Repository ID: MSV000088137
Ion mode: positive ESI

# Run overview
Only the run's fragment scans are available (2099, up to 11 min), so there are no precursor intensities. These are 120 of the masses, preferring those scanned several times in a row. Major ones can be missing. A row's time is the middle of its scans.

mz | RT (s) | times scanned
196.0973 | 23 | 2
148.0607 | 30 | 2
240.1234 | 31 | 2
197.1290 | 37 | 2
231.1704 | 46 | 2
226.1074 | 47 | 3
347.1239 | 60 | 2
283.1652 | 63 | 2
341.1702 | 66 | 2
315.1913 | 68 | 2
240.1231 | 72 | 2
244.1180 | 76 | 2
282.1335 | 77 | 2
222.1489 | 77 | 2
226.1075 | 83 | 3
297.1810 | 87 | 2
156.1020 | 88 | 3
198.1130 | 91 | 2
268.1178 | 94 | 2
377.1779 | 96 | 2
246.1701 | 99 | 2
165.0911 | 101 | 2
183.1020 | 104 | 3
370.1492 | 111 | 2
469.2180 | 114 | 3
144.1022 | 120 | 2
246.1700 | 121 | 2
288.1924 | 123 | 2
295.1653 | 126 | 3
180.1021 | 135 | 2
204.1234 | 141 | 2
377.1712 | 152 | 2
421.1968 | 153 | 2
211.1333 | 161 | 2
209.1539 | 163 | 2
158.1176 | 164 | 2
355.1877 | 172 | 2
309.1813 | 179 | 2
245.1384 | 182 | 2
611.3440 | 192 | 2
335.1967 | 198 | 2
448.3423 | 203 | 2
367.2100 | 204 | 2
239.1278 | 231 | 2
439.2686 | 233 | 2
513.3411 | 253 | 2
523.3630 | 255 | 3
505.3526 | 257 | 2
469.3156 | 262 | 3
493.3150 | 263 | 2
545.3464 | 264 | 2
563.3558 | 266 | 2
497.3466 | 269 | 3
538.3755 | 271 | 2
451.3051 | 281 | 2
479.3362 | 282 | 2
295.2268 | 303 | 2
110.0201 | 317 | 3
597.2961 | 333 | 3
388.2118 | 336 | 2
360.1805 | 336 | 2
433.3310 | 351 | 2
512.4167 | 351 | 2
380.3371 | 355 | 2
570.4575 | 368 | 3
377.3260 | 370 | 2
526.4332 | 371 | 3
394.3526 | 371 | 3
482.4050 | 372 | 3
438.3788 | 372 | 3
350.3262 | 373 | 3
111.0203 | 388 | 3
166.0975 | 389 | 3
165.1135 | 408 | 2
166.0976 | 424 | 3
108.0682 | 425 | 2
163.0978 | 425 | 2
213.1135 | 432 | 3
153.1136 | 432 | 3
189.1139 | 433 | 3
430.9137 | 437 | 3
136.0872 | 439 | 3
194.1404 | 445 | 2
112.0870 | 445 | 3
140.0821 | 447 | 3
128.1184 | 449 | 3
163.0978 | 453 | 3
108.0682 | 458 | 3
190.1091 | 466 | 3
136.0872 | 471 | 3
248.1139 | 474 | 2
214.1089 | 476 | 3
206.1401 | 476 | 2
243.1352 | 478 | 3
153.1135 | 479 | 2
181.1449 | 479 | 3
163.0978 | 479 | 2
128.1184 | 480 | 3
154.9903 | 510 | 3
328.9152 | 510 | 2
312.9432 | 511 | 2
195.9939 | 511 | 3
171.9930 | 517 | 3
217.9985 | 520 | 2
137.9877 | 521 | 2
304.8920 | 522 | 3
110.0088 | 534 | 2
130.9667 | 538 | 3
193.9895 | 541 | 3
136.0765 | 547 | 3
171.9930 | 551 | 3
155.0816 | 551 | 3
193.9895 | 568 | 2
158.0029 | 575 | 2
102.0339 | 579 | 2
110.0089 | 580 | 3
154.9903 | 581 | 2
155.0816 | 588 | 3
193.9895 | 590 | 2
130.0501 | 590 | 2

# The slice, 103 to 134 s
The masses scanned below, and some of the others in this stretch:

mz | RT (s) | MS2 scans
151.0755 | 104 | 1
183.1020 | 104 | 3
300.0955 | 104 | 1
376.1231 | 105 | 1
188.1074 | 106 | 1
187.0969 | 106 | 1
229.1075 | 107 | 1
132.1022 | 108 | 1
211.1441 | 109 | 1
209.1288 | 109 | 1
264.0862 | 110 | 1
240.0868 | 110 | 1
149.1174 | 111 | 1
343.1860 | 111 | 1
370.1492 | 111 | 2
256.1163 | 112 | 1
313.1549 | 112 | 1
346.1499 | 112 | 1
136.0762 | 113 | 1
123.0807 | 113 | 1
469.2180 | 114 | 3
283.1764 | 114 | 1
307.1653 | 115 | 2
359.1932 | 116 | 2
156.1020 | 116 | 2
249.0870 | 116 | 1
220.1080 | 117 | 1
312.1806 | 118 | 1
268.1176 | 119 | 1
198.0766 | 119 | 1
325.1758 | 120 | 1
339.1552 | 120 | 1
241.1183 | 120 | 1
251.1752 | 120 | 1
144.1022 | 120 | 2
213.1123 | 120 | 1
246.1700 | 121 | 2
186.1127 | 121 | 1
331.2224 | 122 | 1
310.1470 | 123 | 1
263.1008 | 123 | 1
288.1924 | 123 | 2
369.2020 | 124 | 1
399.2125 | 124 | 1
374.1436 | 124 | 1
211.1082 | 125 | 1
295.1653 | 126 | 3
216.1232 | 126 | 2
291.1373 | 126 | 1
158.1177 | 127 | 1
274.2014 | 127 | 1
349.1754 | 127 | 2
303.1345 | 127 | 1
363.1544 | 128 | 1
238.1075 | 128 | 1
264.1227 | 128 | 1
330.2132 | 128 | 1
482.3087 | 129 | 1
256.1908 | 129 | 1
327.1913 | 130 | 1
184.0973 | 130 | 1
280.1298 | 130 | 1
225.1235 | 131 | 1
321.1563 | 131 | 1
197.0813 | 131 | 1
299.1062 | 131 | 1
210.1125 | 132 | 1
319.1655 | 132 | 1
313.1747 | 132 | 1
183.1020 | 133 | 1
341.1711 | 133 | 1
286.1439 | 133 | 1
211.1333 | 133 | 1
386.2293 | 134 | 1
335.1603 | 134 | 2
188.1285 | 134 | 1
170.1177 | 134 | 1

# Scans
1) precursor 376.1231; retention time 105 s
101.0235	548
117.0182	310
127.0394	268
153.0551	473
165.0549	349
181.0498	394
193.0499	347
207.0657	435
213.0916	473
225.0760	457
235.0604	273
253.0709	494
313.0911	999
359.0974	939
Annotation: Ion formula C15H22NO10+; adduct and structure open.
Assigned peaks:
  359.0974 = C15H19O10+ (loss of NH3)
  313.0911 = C14H17O8+ (loss of CH5NO2)
  253.0709 = C12H13O6+ (loss of C3H9NO4)
  235.0604 = C12H11O5+
  225.0760 = C11H13O5+ (loss of C4H9NO5)
  213.0916 = C14H13O2+
  207.0657 = C11H11O4+ (loss of C4H11NO6)
  193.0499 = C10H9O4+ (loss of C5H13NO6)
  181.0498 = C9H9O4+ (loss of C6H13NO6)
  165.0549 = C9H9O3+
  153.0551 = C8H9O3+
  127.0394 = C6H7O3+
  117.0182 = C4H5O4+
  101.0235 = C4H5O3+

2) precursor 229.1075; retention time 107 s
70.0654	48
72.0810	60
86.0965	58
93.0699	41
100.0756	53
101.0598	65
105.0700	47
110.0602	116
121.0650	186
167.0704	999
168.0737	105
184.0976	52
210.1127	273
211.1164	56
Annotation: Likely formula C11H16O5 ([M+H]+, ion C11H17O5+).
Assigned peaks:
  167.0704 = C9H11O3+ (loss of C2H6O2)
  121.0650 = C8H9O+ (loss of C3H8O4)
  105.0700 = C8H9+ (loss of C3H8O5)
  101.0598 = C5H9O2+ (loss of C6H8O3)
  93.0699 = C7H9+ (loss of C4H8O5)

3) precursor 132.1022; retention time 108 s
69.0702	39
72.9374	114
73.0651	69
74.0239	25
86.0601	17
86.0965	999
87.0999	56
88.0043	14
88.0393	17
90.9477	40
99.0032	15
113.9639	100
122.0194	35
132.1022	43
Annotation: Likely formula C6H13NO2 ([M+H]+, ion C6H14NO2+). Class: Carboxylic acids and derivatives.
Possible structures for C6H13NO2 [M+H]+ (probability):
  Leucine, CC(C)CC(N)C(=O)O, p=11%
  Isoleucine, CCC(C)C(N)C(=O)O, p=11%
  Norleucine, CCCCC(N)C(=O)O, p=5%
  not listed, p=73%
Assigned peaks:
  132.1022 = C6H14NO2+ precursor
  86.0965 = C5H12N+ (loss of CH2O2)
  73.0651 = C4H9O+ (loss of C2H5NO)

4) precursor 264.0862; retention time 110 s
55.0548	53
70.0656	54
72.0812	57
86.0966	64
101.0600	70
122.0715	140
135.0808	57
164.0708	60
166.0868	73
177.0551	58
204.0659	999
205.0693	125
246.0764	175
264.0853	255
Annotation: Ion formula probably C13H14NO5+.
Assigned peaks:
  264.0853 = C13H14NO5+ precursor
  246.0764 = C13H12NO4+ (loss of H2O)
  204.0659 = C11H10NO3+ (loss of C2H4O2)
  177.0551 = C10H9O3+ (loss of C3H5NO2)
  166.0868 = C9H12NO2+ (loss of C4H2O3)
  164.0708 = C9H10NO2+ (loss of C4H4O3)
  135.0808 = C9H11O+ (loss of C4H3NO4)
  101.0600 = C5H9O2+ (loss of C8H5NO3)
  70.0656 = C4H8N+ (loss of C9H6O5)
  55.0548 = C4H7+

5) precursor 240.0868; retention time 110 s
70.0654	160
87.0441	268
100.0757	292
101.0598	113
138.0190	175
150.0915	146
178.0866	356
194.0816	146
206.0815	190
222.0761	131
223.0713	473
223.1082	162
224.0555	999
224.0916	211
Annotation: Ion formula C11H14NO5+; adduct and structure open.
Assigned peaks:
  224.0555 = C10H10NO5+ (loss of CH4)
  222.0761 = C11H12NO4+ (loss of H2O)
  194.0816 = C10H12NO3+ (loss of CH2O2)
  178.0866 = C10H12NO2+ (loss of CH2O3)
  150.0915 = C9H12NO+ (loss of C2H2O4)
  138.0190 = C6H4NO3+ (loss of C5H10O2)
  101.0598 = C5H9O2+ (loss of C6H5NO3)
  100.0757 = C5H10NO+ (loss of C6H4O4)
  87.0441 = C4H7O2+ (loss of C7H7NO3)
  70.0654 = C4H8N+ (loss of C7H6O5)

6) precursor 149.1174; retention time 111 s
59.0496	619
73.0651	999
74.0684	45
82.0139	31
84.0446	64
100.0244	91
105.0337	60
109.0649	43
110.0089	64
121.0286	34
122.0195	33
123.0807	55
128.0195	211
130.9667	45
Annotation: Likely formula C7H16O3 ([M+H]+, ion C7H17O3+). Class: Organooxygen compounds.
Assigned peaks:
  73.0651 = C4H9O+ (loss of C3H8O2)
  59.0496 = C3H7O+ (loss of C4H10O2)

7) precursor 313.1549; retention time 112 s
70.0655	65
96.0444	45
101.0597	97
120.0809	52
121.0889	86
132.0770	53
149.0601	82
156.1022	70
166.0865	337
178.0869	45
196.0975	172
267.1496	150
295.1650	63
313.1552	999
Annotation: Likely formula C18H20N2O3 ([M+H]+, ion C18H21N2O3+).
Assigned peaks:
  313.1552 = C18H21N2O3+ precursor
  267.1496 = C17H19N2O+ (loss of CH2O2)
  196.0975 = C10H14NO3+ (loss of C8H7N)
  178.0869 = C10H12NO2+ (loss of C8H9NO)
  166.0865 = C9H12NO2+ (loss of C9H9NO)
  156.1022 = C8H14NO2+ (loss of C10H7NO)
  149.0601 = C9H9O2+ (loss of C9H12N2O)
  121.0889 = C8H11N+•
  120.0809 = C8H10N+ (loss of C10H11NO3)
  101.0597 = C5H9O2+
  96.0444 = C5H6NO+
  70.0655 = C4H8N+

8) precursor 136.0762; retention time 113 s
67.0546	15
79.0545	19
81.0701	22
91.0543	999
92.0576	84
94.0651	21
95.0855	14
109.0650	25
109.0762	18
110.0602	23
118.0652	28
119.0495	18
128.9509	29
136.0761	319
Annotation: Ion formula C8H10NO+; adduct and structure open.
Assigned peaks:
  136.0761 = C8H10NO+ precursor
  91.0543 = C7H7+ (loss of CH3NO)

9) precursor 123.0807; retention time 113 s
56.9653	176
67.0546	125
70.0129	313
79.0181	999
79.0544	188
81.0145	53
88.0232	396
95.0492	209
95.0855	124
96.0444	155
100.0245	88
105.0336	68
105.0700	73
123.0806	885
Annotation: Likely formula C8H10O ([M+H]+, ion C8H11O+).
Assigned peaks:
  123.0806 = C8H11O+ precursor
  105.0700 = C8H9+ (loss of H2O)
  95.0855 = C7H11+ (loss of CO)
  95.0492 = C6H7O+ (loss of C2H4)
  79.0544 = C6H7+ (loss of C2H4O)
  79.0181 = C5H3O+ (loss of C3H8)
  67.0546 = C5H7+ (loss of C3H4O)

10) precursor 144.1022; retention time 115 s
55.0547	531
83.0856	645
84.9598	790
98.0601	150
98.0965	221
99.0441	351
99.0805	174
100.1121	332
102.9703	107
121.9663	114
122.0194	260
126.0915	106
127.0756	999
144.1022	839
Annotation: Ion formula probably C7H14NO2+.
Assigned peaks:
  144.1022 = C7H14NO2+ precursor
  127.0756 = C7H11O2+ (loss of NH3)
  126.0915 = C7H12NO+ (loss of H2O)
  100.1121 = C6H14N+ (loss of CO2)
  99.0805 = C6H11O+ (loss of CH3NO)
  99.0441 = C5H7O2+ (loss of C2H7N)
  98.0965 = C6H12N+ (loss of CH2O2)
  98.0601 = C5H8NO+ (loss of C2H6O)
  83.0856 = C6H11+ (loss of CH3NO2)
  55.0547 = C4H7+ (loss of C3H7NO2)

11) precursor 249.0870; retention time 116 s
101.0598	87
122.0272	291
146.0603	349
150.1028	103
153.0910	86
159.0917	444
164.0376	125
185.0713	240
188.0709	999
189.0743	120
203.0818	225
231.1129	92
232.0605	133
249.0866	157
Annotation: Likely formula C12H12N2O4 ([M+H]+, ion C12H13N2O4+).
Possible structures for C12H12N2O4 [M+H]+ (probability):
  2-(carboxyamino)-3-(1H-indol-3-yl)propanoic acid, O=C(O)NC(Cc1c[nH]c2ccccc12)C(=O)O, p=21%
  not listed, p=79%
Assigned peaks:
  249.0866 = C12H13N2O4+ precursor
  232.0605 = C12H10NO4+ (loss of NH3)
  203.0818 = C11H11N2O2+ (loss of CH2O2)
  188.0709 = C11H10NO2+ (loss of CH3NO2)
  185.0713 = C11H9N2O+ (loss of CH2O2 + H2O)
  159.0917 = C10H11N2+ (loss of C2H2O4)
  153.0910 = C9H13O2+ (loss of C3N2O2)
  146.0603 = C9H8NO+ (loss of C3H5NO3)
  101.0598 = C5H9O2+ (loss of C7H4N2O2)

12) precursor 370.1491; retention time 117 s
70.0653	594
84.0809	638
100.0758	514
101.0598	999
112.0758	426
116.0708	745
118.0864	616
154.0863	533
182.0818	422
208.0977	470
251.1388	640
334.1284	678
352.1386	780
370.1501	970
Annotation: Ion formula probably C17H24NO8+.
Assigned peaks:
  370.1501 = C17H24NO8+ precursor
  352.1386 = C17H22NO7+ (loss of H2O)
  334.1284 = C17H20NO6+ (loss of 2 H2O)
  208.0977 = C11H14NO3+ (loss of C6H10O5)
  182.0818 = C9H12NO3+ (loss of C8H12O5)
  154.0863 = C8H12NO2+
  118.0864 = C5H12NO2+
  116.0708 = C5H10NO2+
  112.0758 = C6H10NO+
  101.0598 = C5H9O2+
  100.0758 = C5H10NO+
  84.0809 = C5H10N+
  70.0653 = C4H8N+

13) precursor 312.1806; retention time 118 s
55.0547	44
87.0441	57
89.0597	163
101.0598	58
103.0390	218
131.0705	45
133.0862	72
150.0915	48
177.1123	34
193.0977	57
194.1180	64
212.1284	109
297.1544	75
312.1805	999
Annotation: Ion formula C16H26NO5+; adduct and structure open.
Assigned peaks:
  312.1805 = C16H26NO5+ precursor
  212.1284 = C11H18NO3+ (loss of C5H8O2)
  194.1180 = C11H16NO2+ (loss of C5H10O3)
  177.1123 = C8H17O4+ (loss of C8H9NO)
  150.0915 = C9H12NO+ (loss of C7H14O4)
  133.0862 = C6H13O3+ (loss of C10H13NO2)
  131.0705 = C6H11O3+ (loss of C10H15NO2)
  103.0390 = C4H7O3+
  101.0598 = C5H9O2+
  89.0597 = C4H9O2+
  87.0441 = C4H7O2+
  55.0547 = C4H7+

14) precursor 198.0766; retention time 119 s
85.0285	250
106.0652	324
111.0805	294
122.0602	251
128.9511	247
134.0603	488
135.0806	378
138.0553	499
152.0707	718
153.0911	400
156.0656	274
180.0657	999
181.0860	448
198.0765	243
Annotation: Likely formula C9H11NO4 ([M+H]+, ion C9H12NO4+).
Assigned peaks:
  198.0765 = C9H12NO4+ precursor
  180.0657 = C9H10NO3+ (loss of H2O)
  156.0656 = C7H10NO3+ (loss of C2H2O)
  152.0707 = C8H10NO2+ (loss of CH2O2)
  138.0553 = C7H8NO2+ (loss of C2H4O2)
  134.0603 = C8H8NO+ (loss of CH2O2 + H2O)
  122.0602 = C7H8NO+ (loss of C2H4O3)
  111.0805 = C7H11O+ (loss of C2HNO3)
  106.0652 = C7H8N+ (loss of C2H4O4)
  85.0285 = C4H5O2+ (loss of C5H7NO2)

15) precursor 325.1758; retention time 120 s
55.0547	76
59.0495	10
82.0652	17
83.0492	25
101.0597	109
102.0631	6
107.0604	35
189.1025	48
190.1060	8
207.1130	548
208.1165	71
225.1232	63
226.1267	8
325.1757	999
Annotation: Ion formula probably C16H25N2O5+. This scan alone may not settle the call.
Assigned peaks:
  325.1757 = C16H25N2O5+ precursor
  225.1232 = C11H17N2O3+ (loss of C5H8O2)
  207.1130 = C11H15N2O2+ (loss of C5H10O3)
  189.1025 = C11H13N2O+ (loss of C5H12O4)
  107.0604 = C6H7N2+
  101.0597 = C5H9O2+
  83.0492 = C5H7O+
  55.0547 = C4H7+

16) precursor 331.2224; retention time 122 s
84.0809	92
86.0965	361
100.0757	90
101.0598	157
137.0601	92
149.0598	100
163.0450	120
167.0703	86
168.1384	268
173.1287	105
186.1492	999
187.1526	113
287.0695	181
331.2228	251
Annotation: Likely formula C16H30N2O5 ([M+H]+, ion C16H31N2O5+).
Assigned peaks:
  331.2228 = C16H31N2O5+ precursor
  186.1492 = C10H20NO2+ (loss of C6H11NO3)
  173.1287 = C8H17N2O2+ (loss of C8H14O3)
  168.1384 = C10H18NO+ (loss of C6H13NO4)
  167.0703 = C9H11O3+
  149.0598 = C9H9O2+
  137.0601 = C8H9O2+
  101.0598 = C5H9O2+
  100.0757 = C5H10NO+
  86.0965 = C5H12N+
  84.0809 = C5H10N+

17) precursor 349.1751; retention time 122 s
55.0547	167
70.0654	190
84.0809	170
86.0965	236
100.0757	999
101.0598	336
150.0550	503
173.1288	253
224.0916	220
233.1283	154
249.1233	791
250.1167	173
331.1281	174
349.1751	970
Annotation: Ion formula probably C18H25N2O5+. This scan alone may not settle the call.
Assigned peaks:
  349.1751 = C18H25N2O5+ precursor
  249.1233 = C13H17N2O3+ (loss of C5H8O2)
  233.1283 = C13H17N2O2+ (loss of C5H8O3)
  224.0916 = C11H14NO4+ (loss of C7H11NO)
  173.1288 = C8H17N2O2+ (loss of C10H8O3)
  150.0550 = C8H8NO2+ (loss of C10H17NO3)
  101.0598 = C5H9O2+
  100.0757 = C5H10NO+
  86.0965 = C5H12N+
  84.0809 = C5H10N+
  70.0654 = C4H8N+
  55.0547 = C4H7+

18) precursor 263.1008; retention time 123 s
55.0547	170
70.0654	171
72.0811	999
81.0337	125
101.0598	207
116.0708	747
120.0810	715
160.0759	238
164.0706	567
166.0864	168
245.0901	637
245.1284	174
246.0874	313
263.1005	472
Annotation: Ion formula C11H16N2NaO4+; adduct and structure open. This ion alone may not settle the call.
Assigned peaks:
  263.1005 = C11H16N2NaO4+ precursor
  245.0901 = C11H14N2NaO3+ (loss of H2O)
  166.0864 = C9H12NO2+ (loss of C2H4NNaO2)
  164.0706 = C9H10NO2+ (loss of C2H6NNaO2)
  160.0759 = C10H10NO+
  120.0810 = C8H10N+ (loss of C3H6NNaO4)
  116.0708 = C5H10NO2+ (loss of C6H6NNaO2)
  101.0598 = C5H9O2+ (loss of C6H7N2NaO2)
  81.0337 = C5H5O+ (loss of C6H11N2NaO3)
  72.0811 = C4H10N+ (loss of C7H6NNaO4)
  70.0654 = C4H8N+ (loss of C7H8NNaO4)
  55.0547 = C4H7+

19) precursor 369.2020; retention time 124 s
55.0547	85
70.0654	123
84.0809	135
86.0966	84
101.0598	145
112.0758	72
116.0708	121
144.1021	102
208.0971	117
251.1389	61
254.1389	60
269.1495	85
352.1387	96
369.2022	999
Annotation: Ion formula probably C18H29N2O6+.
Possible structures for C18H28N2O6 [M+H]+ (probability):
  CCOC(=O)C1CCCN1C(=O)CCCCC(=O)N1CCCC1C(=O)O, p=14%
  not listed, p=86%
Assigned peaks:
  369.2022 = C18H29N2O6+ precursor
  269.1495 = C13H21N2O4+ (loss of C5H8O2)
  254.1389 = C13H20NO4+ (loss of C5H9NO2)
  251.1389 = C13H19N2O3+ (loss of C5H10O3)
  208.0971 = C11H14NO3+ (loss of C7H15NO3)
  144.1021 = C7H14NO2+
  116.0708 = C5H10NO2+
  112.0758 = C6H10NO+
  101.0598 = C5H9O2+
  86.0966 = C5H12N+
  84.0809 = C5H10N+
  70.0654 = C4H8N+
  55.0547 = C4H7+

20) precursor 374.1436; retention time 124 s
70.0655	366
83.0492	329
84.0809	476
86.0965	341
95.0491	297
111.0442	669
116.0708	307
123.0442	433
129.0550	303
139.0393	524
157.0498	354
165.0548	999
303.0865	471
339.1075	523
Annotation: Ion formula C16H24NO9+; adduct and structure open.
Assigned peaks:
  339.1075 = C16H19O8+ (loss of H2O + NH3)
  303.0865 = C16H15O6+
  165.0548 = C9H9O3+
  157.0498 = C7H9O4+
  139.0393 = C7H7O3+
  129.0550 = C6H9O3+
  123.0442 = C7H7O2+
  111.0442 = C6H7O2+
  95.0491 = C6H7O+
  83.0492 = C5H7O+

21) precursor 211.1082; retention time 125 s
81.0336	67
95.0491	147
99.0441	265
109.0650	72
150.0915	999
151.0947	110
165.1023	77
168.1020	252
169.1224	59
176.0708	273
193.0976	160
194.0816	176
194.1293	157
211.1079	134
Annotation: Likely formula C10H14N2O3 ([M+H]+, ion C10H15N2O3+).
Assigned peaks:
  211.1079 = C10H15N2O3+ precursor
  194.0816 = C10H12NO3+ (loss of NH3)
  193.0976 = C10H13N2O2+ (loss of H2O)
  176.0708 = C10H10NO2+ (loss of H2O + NH3)
  168.1020 = C9H14NO2+ (loss of HNCO)
  165.1023 = C9H13N2O+ (loss of CH2O2)
  150.0915 = C9H12NO+ (loss of CH3NO2)
  109.0650 = C7H9O+ (loss of C3H6N2O2)
  99.0441 = C5H7O2+ (loss of C5H8N2O)
  95.0491 = C6H7O+ (loss of C4H8N2O2)
  81.0336 = C5H5O+ (loss of C5H10N2O2)

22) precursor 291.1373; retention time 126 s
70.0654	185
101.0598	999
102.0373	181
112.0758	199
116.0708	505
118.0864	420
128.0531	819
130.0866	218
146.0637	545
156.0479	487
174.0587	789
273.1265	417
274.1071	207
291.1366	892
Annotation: Level 4: C12H22N2O4S | [M+H]+.
Assigned peaks:
  291.1366 = C12H23N2O4S+ precursor
  273.1265 = C12H21N2O3S+ (loss of H2O)
  174.0587 = C7H12NO2S+ (loss of C5H11NO2)
  156.0479 = C7H10NOS+ (loss of C5H13NO3)
  146.0637 = C6H12NOS+ (loss of C6H11NO3)
  130.0866 = C6H12NO2+ (loss of C6H11NO2S)
  128.0531 = C6H10NS+ (loss of C6H13NO4)
  118.0864 = C5H12NO2+ (loss of C7H11NO2S)
  116.0708 = C5H10NO2+ (loss of C7H13NO2S)
  112.0758 = C6H10NO+ (loss of C6H13NO3S)
  102.0373 = C4H8NS+ (loss of C8H15NO4)
  101.0598 = C5H9O2+ (loss of C7H14N2O2S)
  70.0654 = C4H8N+

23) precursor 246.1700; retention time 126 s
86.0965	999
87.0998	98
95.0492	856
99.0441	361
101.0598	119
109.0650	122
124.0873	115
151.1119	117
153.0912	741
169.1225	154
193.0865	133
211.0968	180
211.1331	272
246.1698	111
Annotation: Ion formula C12H24NO4+; adduct and structure open.
Assigned peaks:
  246.1698 = C12H24NO4+ precursor
  211.1331 = C12H19O3+ (loss of H2O + NH3)
  169.1225 = C10H17O2+ (loss of C2H7NO2)
  153.0912 = C9H13O2+
  151.1119 = C10H15O+
  109.0650 = C7H9O+
  101.0598 = C5H9O2+ (loss of C7H15NO2)
  99.0441 = C5H7O2+ (loss of C7H17NO2)
  95.0492 = C6H7O+

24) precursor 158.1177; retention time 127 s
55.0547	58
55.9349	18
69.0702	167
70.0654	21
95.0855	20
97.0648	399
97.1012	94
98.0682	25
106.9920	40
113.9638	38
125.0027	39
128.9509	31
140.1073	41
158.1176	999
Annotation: Ion formula C8H16NO2+; adduct and structure open.
Assigned peaks:
  158.1176 = C8H16NO2+ precursor
  140.1073 = C8H14NO+ (loss of H2O)
  97.1012 = C7H13+ (loss of CH3NO2)
  97.0648 = C6H9O+ (loss of C2H7NO)
  95.0855 = C7H11+ (loss of CH5NO2)
  70.0654 = C4H8N+ (loss of C4H8O2)
  69.0702 = C5H9+ (loss of C3H7NO2)
  55.0547 = C4H7+ (loss of C4H9NO2)

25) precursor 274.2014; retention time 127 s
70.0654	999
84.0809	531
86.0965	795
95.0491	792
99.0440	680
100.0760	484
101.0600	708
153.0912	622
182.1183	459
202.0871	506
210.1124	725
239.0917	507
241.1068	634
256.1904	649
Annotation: Ion formula C14H28NO4+; adduct and structure open.
Assigned peaks:
  256.1904 = C14H26NO3+ (loss of H2O)
  101.0600 = C5H9O2+ (loss of C9H19NO2)
  100.0760 = C5H10NO+ (loss of C9H18O3)
  99.0440 = C5H7O2+ (loss of C9H21NO2)
  95.0491 = C6H7O+
  86.0965 = C5H12N+ (loss of C9H16O4)
  84.0809 = C5H10N+ (loss of C9H18O4)
  70.0654 = C4H8N+

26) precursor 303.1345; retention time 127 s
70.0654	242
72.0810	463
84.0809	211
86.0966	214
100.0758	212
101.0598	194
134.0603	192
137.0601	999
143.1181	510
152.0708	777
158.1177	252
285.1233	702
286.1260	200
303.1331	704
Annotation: Ion formula probably C16H19N2O4+.
Assigned peaks:
  303.1331 = C16H19N2O4+ precursor
  285.1233 = C16H17N2O3+ (loss of H2O)
  152.0708 = C8H10NO2+ (loss of C8H9NO2)
  137.0601 = C8H9O2+ (loss of C8H10N2O2)
  134.0603 = C8H8NO+ (loss of C8H11NO3)
  101.0598 = C5H9O2+
  100.0758 = C5H10NO+
  86.0966 = C5H12N+
  84.0809 = C5H10N+
  72.0810 = C4H10N+
  70.0654 = C4H8N+

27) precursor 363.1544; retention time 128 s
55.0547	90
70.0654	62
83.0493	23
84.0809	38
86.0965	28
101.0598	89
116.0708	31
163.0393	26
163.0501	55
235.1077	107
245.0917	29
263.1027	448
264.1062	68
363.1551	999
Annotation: Fragments with one fitting formula: 116.0708 C5H10NO2+, 101.0598 C5H9O2+, 86.0965 C5H12N+, 84.0809 C5H10N+, 83.0493 C5H7O+, 70.0654 C4H8N+, 55.0547 C4H7+. Formula: undetermined. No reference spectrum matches.

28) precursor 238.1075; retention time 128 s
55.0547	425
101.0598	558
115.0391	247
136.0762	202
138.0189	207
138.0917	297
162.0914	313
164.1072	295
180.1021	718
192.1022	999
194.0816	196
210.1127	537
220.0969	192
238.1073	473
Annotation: Ion formula C12H16NO4+; adduct and structure open.
Assigned peaks:
  238.1073 = C12H16NO4+ precursor
  220.0969 = C12H14NO3+ (loss of H2O)
  210.1127 = C11H16NO3+ (loss of CO)
  194.0816 = C10H12NO3+ (loss of C2H4O)
  192.1022 = C11H14NO2+ (loss of CH2O2)
  180.1021 = C10H14NO2+ (loss of C2H2O2)
  164.1072 = C10H14NO+ (loss of C2H2O3)
  162.0914 = C10H12NO+ (loss of C2H4O3)
  138.0917 = C8H12NO+ (loss of C4H4O3)
  138.0189 = C6H4NO3+ (loss of C6H12O)
  136.0762 = C8H10NO+ (loss of C4H6O3)
  115.0391 = C5H7O3+ (loss of C7H9NO)
  101.0598 = C5H9O2+ (loss of C7H7NO2)
  55.0547 = C4H7+ (loss of C8H9NO4)

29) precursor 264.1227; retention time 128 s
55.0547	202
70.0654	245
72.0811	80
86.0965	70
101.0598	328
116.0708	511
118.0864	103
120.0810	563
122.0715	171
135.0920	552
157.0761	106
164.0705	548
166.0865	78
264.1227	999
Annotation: Ion formula probably C14H18NO4+.
Assigned peaks:
  264.1227 = C14H18NO4+ precursor
  166.0865 = C9H12NO2+ (loss of C5H6O2)
  164.0705 = C9H10NO2+ (loss of C5H8O2)
  120.0810 = C8H10N+ (loss of C6H8O4)
  118.0864 = C5H12NO2+ (loss of C9H6O2)
  116.0708 = C5H10NO2+ (loss of C9H8O2)
  101.0598 = C5H9O2+ (loss of C9H9NO2)
  86.0965 = C5H12N+ (loss of C9H6O4)
  72.0811 = C4H10N+ (loss of C10H8O4)
  70.0654 = C4H8N+ (loss of C10H10O4)
  55.0547 = C4H7+

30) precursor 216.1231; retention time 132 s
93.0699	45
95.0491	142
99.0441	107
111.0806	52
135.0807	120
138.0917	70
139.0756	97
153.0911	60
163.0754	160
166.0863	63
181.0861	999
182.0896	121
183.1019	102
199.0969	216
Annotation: Likely formula C10H14O4 ([M+NH4]+, ion C10H18NO4+).
Possible structures for C10H14O4 [M+NH4]+ (probability):
  1-(2-methyl-5-oxooxolan-2-yl)pentane-1,4-dione, CC(=O)CCC(=O)C1(C)CCC(=O)O1, p=15%
  5-methyl-5-[(5-oxooxolan-2-yl)methyl]oxolan-2-one, CC1(CC2CCC(=O)O2)CCC(=O)O1, p=3%
  not listed, p=82%
Assigned peaks:
  199.0969 = C10H15O4+ (loss of NH3)
  181.0861 = C10H13O3+ (loss of H2O + NH3)
  166.0863 = C9H12NO2+
  163.0754 = C10H11O2+ (loss of 2 H2O + NH3)
  153.0911 = C9H13O2+ (loss of CH5NO2)
  139.0756 = C8H11O2+ (loss of C2H7NO2)
  135.0807 = C9H11O+
  111.0806 = C7H11O+ (loss of C3H7NO3)
  99.0441 = C5H7O2+ (loss of C5H11NO2)
  95.0491 = C6H7O+ (loss of C4H11NO3)
  93.0699 = C7H9+ (loss of C3H9NO4)

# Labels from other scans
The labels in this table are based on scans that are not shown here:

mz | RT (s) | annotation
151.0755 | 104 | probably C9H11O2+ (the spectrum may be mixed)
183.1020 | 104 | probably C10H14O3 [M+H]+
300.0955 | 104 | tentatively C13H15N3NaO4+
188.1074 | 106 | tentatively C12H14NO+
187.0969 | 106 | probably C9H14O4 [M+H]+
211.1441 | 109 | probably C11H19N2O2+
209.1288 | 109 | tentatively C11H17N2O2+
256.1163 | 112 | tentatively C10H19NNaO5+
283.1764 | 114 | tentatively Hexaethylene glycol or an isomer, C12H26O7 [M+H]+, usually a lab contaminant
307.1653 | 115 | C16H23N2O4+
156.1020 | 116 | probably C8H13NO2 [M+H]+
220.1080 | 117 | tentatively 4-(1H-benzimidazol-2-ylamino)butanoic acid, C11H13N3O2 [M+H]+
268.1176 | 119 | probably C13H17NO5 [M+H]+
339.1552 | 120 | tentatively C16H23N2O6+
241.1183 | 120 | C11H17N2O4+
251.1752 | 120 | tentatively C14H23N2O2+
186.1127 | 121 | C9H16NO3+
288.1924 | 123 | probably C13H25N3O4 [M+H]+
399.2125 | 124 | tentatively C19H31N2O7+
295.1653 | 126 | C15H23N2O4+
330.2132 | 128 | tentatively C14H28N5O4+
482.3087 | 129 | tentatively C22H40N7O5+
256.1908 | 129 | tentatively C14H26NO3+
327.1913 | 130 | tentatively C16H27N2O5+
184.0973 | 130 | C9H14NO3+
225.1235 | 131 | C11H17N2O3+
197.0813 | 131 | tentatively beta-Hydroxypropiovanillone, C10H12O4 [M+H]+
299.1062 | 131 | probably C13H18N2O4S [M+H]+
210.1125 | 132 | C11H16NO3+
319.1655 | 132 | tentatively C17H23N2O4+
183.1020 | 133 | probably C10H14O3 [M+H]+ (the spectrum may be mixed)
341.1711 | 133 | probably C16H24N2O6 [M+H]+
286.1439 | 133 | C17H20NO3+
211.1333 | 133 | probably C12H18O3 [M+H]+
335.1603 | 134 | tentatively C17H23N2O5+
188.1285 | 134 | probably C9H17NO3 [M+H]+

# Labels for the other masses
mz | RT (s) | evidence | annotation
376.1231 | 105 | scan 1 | C15H22NO10+
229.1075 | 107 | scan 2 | probably C11H16O5 [M+H]+
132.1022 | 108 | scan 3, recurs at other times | probably C6H13NO2 [M+H]+ (perhaps background, or a peak's tail)
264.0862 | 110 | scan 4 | tentatively C13H14NO5+
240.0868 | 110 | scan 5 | C11H14NO5+
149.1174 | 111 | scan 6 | probably C7H16O3 [M+H]+
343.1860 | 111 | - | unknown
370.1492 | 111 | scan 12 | tentatively C17H24NO8+
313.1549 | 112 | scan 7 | probably C18H20N2O3 [M+H]+
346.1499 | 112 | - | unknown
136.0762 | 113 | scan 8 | C8H10NO+
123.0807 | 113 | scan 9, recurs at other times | probably C8H10O [M+H]+ (perhaps background, or a peak's tail)
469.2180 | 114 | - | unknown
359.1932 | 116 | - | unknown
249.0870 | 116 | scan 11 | probably C12H12N2O4 [M+H]+
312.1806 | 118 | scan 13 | C16H26NO5+
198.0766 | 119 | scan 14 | probably C9H11NO4 [M+H]+
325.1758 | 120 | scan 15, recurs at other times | tentatively C16H25N2O5+ (perhaps background, or a peak's tail)
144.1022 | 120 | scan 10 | tentatively C7H14NO2+
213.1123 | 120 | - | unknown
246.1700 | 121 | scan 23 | C12H24NO4+
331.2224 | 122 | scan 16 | probably C16H30N2O5 [M+H]+
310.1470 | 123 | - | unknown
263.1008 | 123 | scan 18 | probably C11H16N2NaO4+
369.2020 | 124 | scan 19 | tentatively C18H29N2O6+
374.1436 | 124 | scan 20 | C16H24NO9+
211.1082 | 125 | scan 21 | probably C10H14N2O3 [M+H]+
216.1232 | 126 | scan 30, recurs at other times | probably C10H14O4 [M+NH4]+ (perhaps background, or a peak's tail)
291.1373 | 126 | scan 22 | probably C12H22N2O4S [M+H]+
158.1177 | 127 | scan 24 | C8H16NO2+
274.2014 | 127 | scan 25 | C14H28NO4+
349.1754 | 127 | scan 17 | tentatively C18H25N2O5+
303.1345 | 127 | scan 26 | tentatively C16H19N2O4+
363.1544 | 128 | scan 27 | unknown
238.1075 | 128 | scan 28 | C12H16NO4+
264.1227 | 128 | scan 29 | tentatively C14H18NO4+
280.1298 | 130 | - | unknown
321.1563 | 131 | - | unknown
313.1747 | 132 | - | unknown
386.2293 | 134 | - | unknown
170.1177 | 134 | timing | probably [M+H-H2O]+ of the molecule that gives 188.1285 (C9H17NO3)

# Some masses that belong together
- At 134 s, 2 masses probably come from one molecule, C9H17NO3: 188.1285 [M+H]+ and 170.1177 [M+H-H2O]+.